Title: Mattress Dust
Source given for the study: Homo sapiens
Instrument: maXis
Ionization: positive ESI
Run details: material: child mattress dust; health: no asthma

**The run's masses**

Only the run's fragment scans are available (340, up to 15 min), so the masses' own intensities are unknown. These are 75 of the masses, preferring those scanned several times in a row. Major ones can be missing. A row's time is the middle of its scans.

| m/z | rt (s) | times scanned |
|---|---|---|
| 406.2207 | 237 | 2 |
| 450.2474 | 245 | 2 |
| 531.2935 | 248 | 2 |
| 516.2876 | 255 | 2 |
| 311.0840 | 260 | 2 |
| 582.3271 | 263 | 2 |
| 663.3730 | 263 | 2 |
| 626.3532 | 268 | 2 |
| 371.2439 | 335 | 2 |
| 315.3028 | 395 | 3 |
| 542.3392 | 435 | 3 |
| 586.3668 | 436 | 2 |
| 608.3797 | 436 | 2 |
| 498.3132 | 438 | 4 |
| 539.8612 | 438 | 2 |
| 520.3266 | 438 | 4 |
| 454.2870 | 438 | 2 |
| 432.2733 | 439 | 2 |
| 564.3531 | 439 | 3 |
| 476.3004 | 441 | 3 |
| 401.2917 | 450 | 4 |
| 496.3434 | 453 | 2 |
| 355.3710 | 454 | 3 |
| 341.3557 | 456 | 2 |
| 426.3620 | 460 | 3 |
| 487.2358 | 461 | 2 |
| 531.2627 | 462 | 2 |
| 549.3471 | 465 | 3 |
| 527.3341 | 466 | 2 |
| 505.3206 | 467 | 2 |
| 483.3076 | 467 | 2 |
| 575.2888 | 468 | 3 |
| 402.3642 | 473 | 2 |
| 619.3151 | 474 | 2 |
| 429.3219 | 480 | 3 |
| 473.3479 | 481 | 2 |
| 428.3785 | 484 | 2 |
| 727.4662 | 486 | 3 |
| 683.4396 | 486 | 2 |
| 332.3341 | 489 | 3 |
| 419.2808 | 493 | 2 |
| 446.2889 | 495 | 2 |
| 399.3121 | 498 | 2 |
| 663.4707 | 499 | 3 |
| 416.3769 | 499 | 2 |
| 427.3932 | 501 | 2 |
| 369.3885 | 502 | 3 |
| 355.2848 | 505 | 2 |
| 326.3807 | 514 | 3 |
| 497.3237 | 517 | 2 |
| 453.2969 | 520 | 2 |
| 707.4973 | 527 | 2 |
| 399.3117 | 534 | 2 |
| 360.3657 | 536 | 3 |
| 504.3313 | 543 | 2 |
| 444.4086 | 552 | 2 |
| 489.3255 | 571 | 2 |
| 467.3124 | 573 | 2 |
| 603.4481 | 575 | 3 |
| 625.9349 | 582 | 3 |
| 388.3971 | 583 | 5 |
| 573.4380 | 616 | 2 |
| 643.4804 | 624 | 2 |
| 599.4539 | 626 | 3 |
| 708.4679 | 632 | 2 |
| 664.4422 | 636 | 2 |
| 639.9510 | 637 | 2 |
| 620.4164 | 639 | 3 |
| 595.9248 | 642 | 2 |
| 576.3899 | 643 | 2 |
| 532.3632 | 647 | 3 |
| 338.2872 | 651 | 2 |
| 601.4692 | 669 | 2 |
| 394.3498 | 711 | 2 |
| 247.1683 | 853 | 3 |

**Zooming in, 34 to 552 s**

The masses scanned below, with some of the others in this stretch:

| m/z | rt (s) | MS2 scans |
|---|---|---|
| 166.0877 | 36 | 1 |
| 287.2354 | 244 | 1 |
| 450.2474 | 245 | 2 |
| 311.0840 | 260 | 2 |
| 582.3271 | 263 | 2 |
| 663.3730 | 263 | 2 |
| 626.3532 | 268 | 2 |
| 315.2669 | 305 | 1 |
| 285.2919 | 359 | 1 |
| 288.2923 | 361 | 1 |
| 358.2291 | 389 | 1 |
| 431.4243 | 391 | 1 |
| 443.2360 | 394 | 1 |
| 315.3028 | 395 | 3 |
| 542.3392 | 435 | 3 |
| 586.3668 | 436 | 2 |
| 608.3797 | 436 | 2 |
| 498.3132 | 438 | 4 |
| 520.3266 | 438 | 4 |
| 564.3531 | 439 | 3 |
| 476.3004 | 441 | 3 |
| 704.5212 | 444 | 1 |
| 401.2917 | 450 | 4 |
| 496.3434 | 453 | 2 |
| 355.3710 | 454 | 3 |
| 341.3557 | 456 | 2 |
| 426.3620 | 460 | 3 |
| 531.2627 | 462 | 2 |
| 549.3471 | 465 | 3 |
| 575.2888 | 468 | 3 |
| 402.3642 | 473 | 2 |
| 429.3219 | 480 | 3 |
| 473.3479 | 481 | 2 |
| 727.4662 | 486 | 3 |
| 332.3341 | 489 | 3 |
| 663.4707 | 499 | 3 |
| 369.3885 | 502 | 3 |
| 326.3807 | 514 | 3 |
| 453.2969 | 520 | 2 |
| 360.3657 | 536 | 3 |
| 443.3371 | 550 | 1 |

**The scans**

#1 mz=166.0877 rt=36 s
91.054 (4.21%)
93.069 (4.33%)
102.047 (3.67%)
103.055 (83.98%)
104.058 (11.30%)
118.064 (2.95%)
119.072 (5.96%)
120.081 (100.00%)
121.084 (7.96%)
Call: [M+H]+ of C9H11NO2; best candidate, uncertain: Phenylalanine, NC(Cc1ccccc1)C(=O)O. A better scan would help confirm this. Estimated probability 0.53.
Annotated peaks: m/z 91.054 C7H7+ (C2H5NO2 lost); m/z 93.069 C7H9+ (C2H3NO2 lost); m/z 103.055 C8H7+ (CH5NO2 lost); m/z 120.081 C8H10N+ (CH2O2 lost)
Ranked candidates for C9H11NO2 [M+H]+: Phenylalanine, NC(Cc1ccccc1)C(=O)O (0.53); other (0.47)

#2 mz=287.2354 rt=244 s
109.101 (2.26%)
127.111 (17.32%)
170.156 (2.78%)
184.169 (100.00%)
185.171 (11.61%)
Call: Likely carboxymethyl-dimethyl-[3-(octanoylamino)propyl]azanium, CCCCCCCC(=O)NCCC[N+](C)(C)CC(=O)[O-] (C15H30N2O3, [M+H]+). Estimated probability 0.82.
Annotated peaks: m/z 127.111 C8H15O+ (piece *C(=O)CCCCCCC); m/z 184.169 C11H22NO+ (piece *CCCNC(=O)CCCCCCC)
Ranked candidates for C15H30N2O3 [M+H]+: carboxymethyl-dimethyl-[3-(octanoylamino)propyl]azanium, CCCCCCCC(=O)NCCC[N+](C)(C)CC(=O)[O-] (0.82); other (0.18)

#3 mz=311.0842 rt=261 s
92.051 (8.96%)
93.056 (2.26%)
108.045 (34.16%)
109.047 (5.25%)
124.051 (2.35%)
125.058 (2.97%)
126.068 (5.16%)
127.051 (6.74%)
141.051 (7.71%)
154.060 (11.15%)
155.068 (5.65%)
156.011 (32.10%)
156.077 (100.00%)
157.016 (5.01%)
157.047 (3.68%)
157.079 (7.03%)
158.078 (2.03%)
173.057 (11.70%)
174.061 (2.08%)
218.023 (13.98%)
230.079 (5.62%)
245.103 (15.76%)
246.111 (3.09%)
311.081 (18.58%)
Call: [M+H]+ of C12H14N4O4S; best candidate, uncertain: Sulfadimethoxine, COc1cc(NS(=O)(=O)c2ccc(N)cc2)nc(OC)n1. Estimated probability 0.65. Likely class: Benzene and substituted derivatives. A better scan would help confirm this.
Annotated peaks: m/z 92.051 C6H6N+; m/z 108.045 C6H6NO+; m/z 127.051 C5H7N2O2+; m/z 154.060 C6H8N3O2+; m/z 156.011 C6H6NO2S+; m/z 156.077 C6H10N3O2+; m/z 173.057 C6H9N2O4+; m/z 218.023 C6H8N3O4S+ (C6H7N lost); m/z 245.103 C12H13N4O2+ (H2O2S lost); m/z 311.081 C12H15N4O4S+ (precursor)
Ranked candidates for C12H14N4O4S [M+H]+: Sulfadimethoxine, COc1cc(NS(=O)(=O)c2ccc(N)cc2)nc(OC)n1 (0.65); sulphamoprine, COc1cc(OC)nc(NS(=O)(=O)c2ccc(N)cc2)n1 (0.08); Sulfadoxine, COc1ncnc(NS(=O)(=O)c2ccc(N)cc2)c1OC (0.04); other (0.23)

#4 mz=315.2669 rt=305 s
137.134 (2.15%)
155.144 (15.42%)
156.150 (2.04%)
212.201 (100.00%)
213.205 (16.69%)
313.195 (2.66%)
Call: [M+H]+ of C17H34N2O3; best candidate, uncertain: carboxymethyl-[3-(decanoylamino)propyl]-dimethylazanium, CCCCCCCCCC(=O)NCCC[N+](C)(C)CC(=O)O. Estimated probability 0.56.
Annotated peaks: m/z 155.144 C10H19O+; m/z 212.201 C13H26NO+
Ranked candidates for C17H35N2O3 [M+H]+: carboxymethyl-[3-(decanoylamino)propyl]-dimethylazanium, CCCCCCCCCC(=O)NCCC[N+](C)(C)CC(=O)O (0.56); other (0.44)

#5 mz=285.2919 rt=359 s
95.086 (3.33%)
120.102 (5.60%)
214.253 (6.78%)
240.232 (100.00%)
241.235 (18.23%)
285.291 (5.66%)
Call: Ion formula probably C17H37N2O+. Estimated probability 0.63.
Annotated peaks: m/z 214.253 C14H32N+ (C3H5NO lost); m/z 240.232 C15H30NO+ (C2H7N lost); m/z 285.291 C17H37N2O+ (precursor)

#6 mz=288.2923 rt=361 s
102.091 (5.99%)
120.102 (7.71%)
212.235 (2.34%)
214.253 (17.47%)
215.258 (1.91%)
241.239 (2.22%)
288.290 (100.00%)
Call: Tentatively 2,3-dihydroxypropyl-dodecyl-dimethylazanium, CCCCCCCCCCCC[N+](C)(C)CC(O)CO or a related isomer (C17H38NO2, [M]+). Estimated probability 0.66.
Annotated peaks: m/z 102.091 C5H12NO+; m/z 120.102 C5H14NO2+; m/z 212.235 C14H30N+ (C3H8O2 lost); m/z 214.253 C14H32N+ (C3H6O2 lost); m/z 288.290 C17H38NO2+ (precursor)

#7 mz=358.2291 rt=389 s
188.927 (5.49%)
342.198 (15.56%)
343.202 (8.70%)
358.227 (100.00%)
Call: Ion formula probably C24H28N3+. Estimated probability 0.62.
Annotated peaks: m/z 342.198 C23H24N3+ (CH4 lost); m/z 358.227 C24H28N3+ (precursor)

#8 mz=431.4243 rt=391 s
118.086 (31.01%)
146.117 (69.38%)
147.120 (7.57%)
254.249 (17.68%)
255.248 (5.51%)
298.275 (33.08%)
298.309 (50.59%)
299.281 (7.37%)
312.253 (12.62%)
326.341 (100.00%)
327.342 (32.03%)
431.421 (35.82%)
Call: [M+H]+ of C25H54N2O3; probably CCCCCCCCCCCCCCCCN(CCO)CCCN(CCO)CCO or a near isomer. Estimated probability 0.71. Likely class: Organonitrogen compounds.
Annotated peaks: m/z 118.086 C5H12NO2+; m/z 146.117 C7H16NO2+; m/z 298.309 C19H40NO+; m/z 326.341 C21H44NO+; m/z 431.421 C25H55N2O3+ (precursor)

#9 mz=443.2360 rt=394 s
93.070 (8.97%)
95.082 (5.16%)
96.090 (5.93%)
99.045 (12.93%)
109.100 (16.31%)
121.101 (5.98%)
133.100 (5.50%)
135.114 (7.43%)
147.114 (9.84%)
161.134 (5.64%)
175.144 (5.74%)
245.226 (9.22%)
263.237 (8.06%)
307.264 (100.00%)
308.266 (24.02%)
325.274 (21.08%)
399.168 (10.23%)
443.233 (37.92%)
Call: Ion formula probably C28H31N2O3+. A better scan would help confirm this. Some main peaks are unassigned, so the spectrum may be mixed.

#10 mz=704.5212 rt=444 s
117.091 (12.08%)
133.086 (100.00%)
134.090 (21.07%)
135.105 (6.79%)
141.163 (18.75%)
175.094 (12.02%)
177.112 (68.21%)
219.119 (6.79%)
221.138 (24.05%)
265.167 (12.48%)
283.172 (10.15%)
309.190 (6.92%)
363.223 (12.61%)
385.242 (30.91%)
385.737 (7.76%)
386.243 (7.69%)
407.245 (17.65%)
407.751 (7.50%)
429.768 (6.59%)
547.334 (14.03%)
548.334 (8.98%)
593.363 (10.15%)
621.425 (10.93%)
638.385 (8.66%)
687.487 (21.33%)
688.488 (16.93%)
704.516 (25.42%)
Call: Low-mass fragments fit 141.163 C10H21+. Tentative formulas, best first: C45H70NO5+, score 0.08. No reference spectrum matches.

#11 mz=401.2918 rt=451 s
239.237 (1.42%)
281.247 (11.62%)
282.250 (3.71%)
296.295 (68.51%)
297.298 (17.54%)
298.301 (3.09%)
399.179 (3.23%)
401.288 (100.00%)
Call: Tentative formulas, best first: C23H37N4O2+, score 0.10. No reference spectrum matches.

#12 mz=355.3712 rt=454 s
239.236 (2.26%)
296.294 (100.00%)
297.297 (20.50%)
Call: Ion formula probably C22H47N2O+. Estimated probability 0.76.
Annotated peaks: m/z 296.294 C19H38NO+ (C3H9N lost)
Ranked candidates: 3-(hexadecanoylamino)propyl-trimethylazanium, CCCCCCCCCCCCCCCC(=O)NCCC[N+](C)(C)C as [M]+ (0.22); N-[3-(propylamino)propyl]hexadecanamide, CCCCCCCCCCCCCCCC(=O)NCCCNCCC as [M+H]+ (0.04); 2-[hexadecanoyl(methyl)amino]ethyl-trimethylazanium, CCCCCCCCCCCCCCCC(=O)N(C)CC[N+](C)(C)C as [M]+ (0.04); other (0.70)

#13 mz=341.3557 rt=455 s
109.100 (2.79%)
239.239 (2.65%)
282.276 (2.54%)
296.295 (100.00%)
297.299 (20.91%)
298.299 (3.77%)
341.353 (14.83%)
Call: [M+H]+ of C21H44N2O; probably N-[3-(dimethylamino)propyl]hexadecanamide, CCCCCCCCCCCCCCCC(=O)NCCCN(C)C or a near isomer. Estimated probability 0.74. Likely class: Fatty Acyls.
Annotated peaks: m/z 296.295 C19H38NO+ (C2H7N lost); m/z 341.353 C21H45N2O+ (precursor)

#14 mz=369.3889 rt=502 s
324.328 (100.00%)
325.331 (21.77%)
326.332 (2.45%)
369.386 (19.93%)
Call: [M+H]+ of C23H48N2O; probably Stearamidopropyl dimethylamine, CCCCCCCCCCCCCCCCCC(=O)NCCCN(C)C or a near isomer. Estimated probability 0.80. Likely class: Fatty Acyls.
Annotated peaks: m/z 324.328 C21H42NO+ (C2H7N lost); m/z 369.386 C23H49N2O+ (precursor)

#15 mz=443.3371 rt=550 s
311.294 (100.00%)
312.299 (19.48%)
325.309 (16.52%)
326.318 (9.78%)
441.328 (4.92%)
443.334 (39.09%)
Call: C23H48NaO6+; most likely C23H48O6 as [M+Na]+. No structure assigned. Estimated probability 0.77. Likely class: Organooxygen compounds. This ion alone may not settle the call.
Annotated peaks: m/z 311.294 C20H39O2+; m/z 325.309 C21H41O2+

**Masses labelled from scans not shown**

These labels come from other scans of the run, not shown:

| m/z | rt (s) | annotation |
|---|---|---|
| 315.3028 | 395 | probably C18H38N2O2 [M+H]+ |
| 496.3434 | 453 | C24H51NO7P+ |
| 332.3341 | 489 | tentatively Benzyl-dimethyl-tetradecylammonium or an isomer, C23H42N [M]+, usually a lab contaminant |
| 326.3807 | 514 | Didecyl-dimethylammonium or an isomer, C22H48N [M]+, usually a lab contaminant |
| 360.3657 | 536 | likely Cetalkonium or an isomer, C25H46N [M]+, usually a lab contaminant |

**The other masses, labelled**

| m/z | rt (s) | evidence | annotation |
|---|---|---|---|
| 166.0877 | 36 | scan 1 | tentatively Phenylalanine, C9H11NO2 [M+H]+ |
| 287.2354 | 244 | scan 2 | likely carboxymethyl-dimethyl-[3-(octanoylamino)propyl]azanium, C15H30N2O3 [M+H]+, usually a lab contaminant |
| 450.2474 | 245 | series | probably a PEG-type polymer or detergent, one of a series with steps of C2H4O |
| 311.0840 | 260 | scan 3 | tentatively Sulfadimethoxine, C12H14N4O4S [M+H]+, often an added standard |
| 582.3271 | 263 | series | probably a PEG-type polymer or detergent, one of a series with steps of C2H4O |
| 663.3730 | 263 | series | probably a PEG-type polymer or detergent, one of a series with steps of C2H4O |
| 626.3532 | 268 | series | probably a PEG-type polymer or detergent, one of a series with steps of C2H4O |
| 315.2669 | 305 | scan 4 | tentatively carboxymethyl-[3-(decanoylamino)propyl]-dimethylazanium, C17H34N2O3 [M+H]+, usually a lab contaminant |
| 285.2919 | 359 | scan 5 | tentatively C17H37N2O+ |
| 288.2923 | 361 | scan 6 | tentatively 2,3-dihydroxypropyl-dodecyl-dimethylazanium or an isomer, C17H38NO2 [M]+, usually a lab contaminant |
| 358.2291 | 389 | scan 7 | tentatively C24H28N3+ |
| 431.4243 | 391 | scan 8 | likely CCCCCCCCCCCCCCCCN(CCO)CCCN(CCO)CCO or an isomer, C25H54N2O3 [M+H]+ |
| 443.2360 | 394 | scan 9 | tentatively C28H31N2O3+ (the spectrum may be mixed) |
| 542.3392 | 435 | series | probably a PEG-type polymer or detergent, one of a series with steps of C2H4O |
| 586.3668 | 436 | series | probably a PEG-type polymer or detergent, one of a series with steps of C2H4O |
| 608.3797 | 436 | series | probably a PEG-type polymer or detergent, one of a series with steps of C2H4O |
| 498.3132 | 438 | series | probably a PEG-type polymer or detergent, one of a series with steps of C2H4O |
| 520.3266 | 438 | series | probably a PEG-type polymer or detergent, one of a series with steps of C2H4O |
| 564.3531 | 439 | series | probably a PEG-type polymer or detergent, one of a series with steps of C2H4O |
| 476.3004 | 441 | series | probably a PEG-type polymer or detergent, one of a series with steps of C2H4O |
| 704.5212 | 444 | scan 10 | unlabelled |
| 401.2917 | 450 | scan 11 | unlabelled |
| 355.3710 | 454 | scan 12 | tentatively C22H47N2O+ |
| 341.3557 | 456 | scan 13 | likely N-[3-(dimethylamino)propyl]hexadecanamide or an isomer, C21H44N2O [M+H]+, usually a lab contaminant |
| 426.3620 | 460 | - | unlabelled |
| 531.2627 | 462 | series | probably a PEG-type polymer or detergent, one of a series with steps of C2H4O |
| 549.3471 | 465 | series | probably a PEG-type polymer or detergent, one of a series with steps of C2H4O |
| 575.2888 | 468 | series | probably a PEG-type polymer or detergent, one of a series with steps of C2H4O |
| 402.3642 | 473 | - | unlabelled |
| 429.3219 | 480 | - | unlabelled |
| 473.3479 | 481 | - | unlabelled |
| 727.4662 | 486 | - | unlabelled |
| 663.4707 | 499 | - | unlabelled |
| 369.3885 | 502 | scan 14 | likely Stearamidopropyl dimethylamine or an isomer, C23H48N2O [M+H]+, usually a lab contaminant |
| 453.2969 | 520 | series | probably a PEG-type polymer or detergent, one of a series with steps of C2H4O |
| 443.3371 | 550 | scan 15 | probably C23H48O6 [M+Na]+ |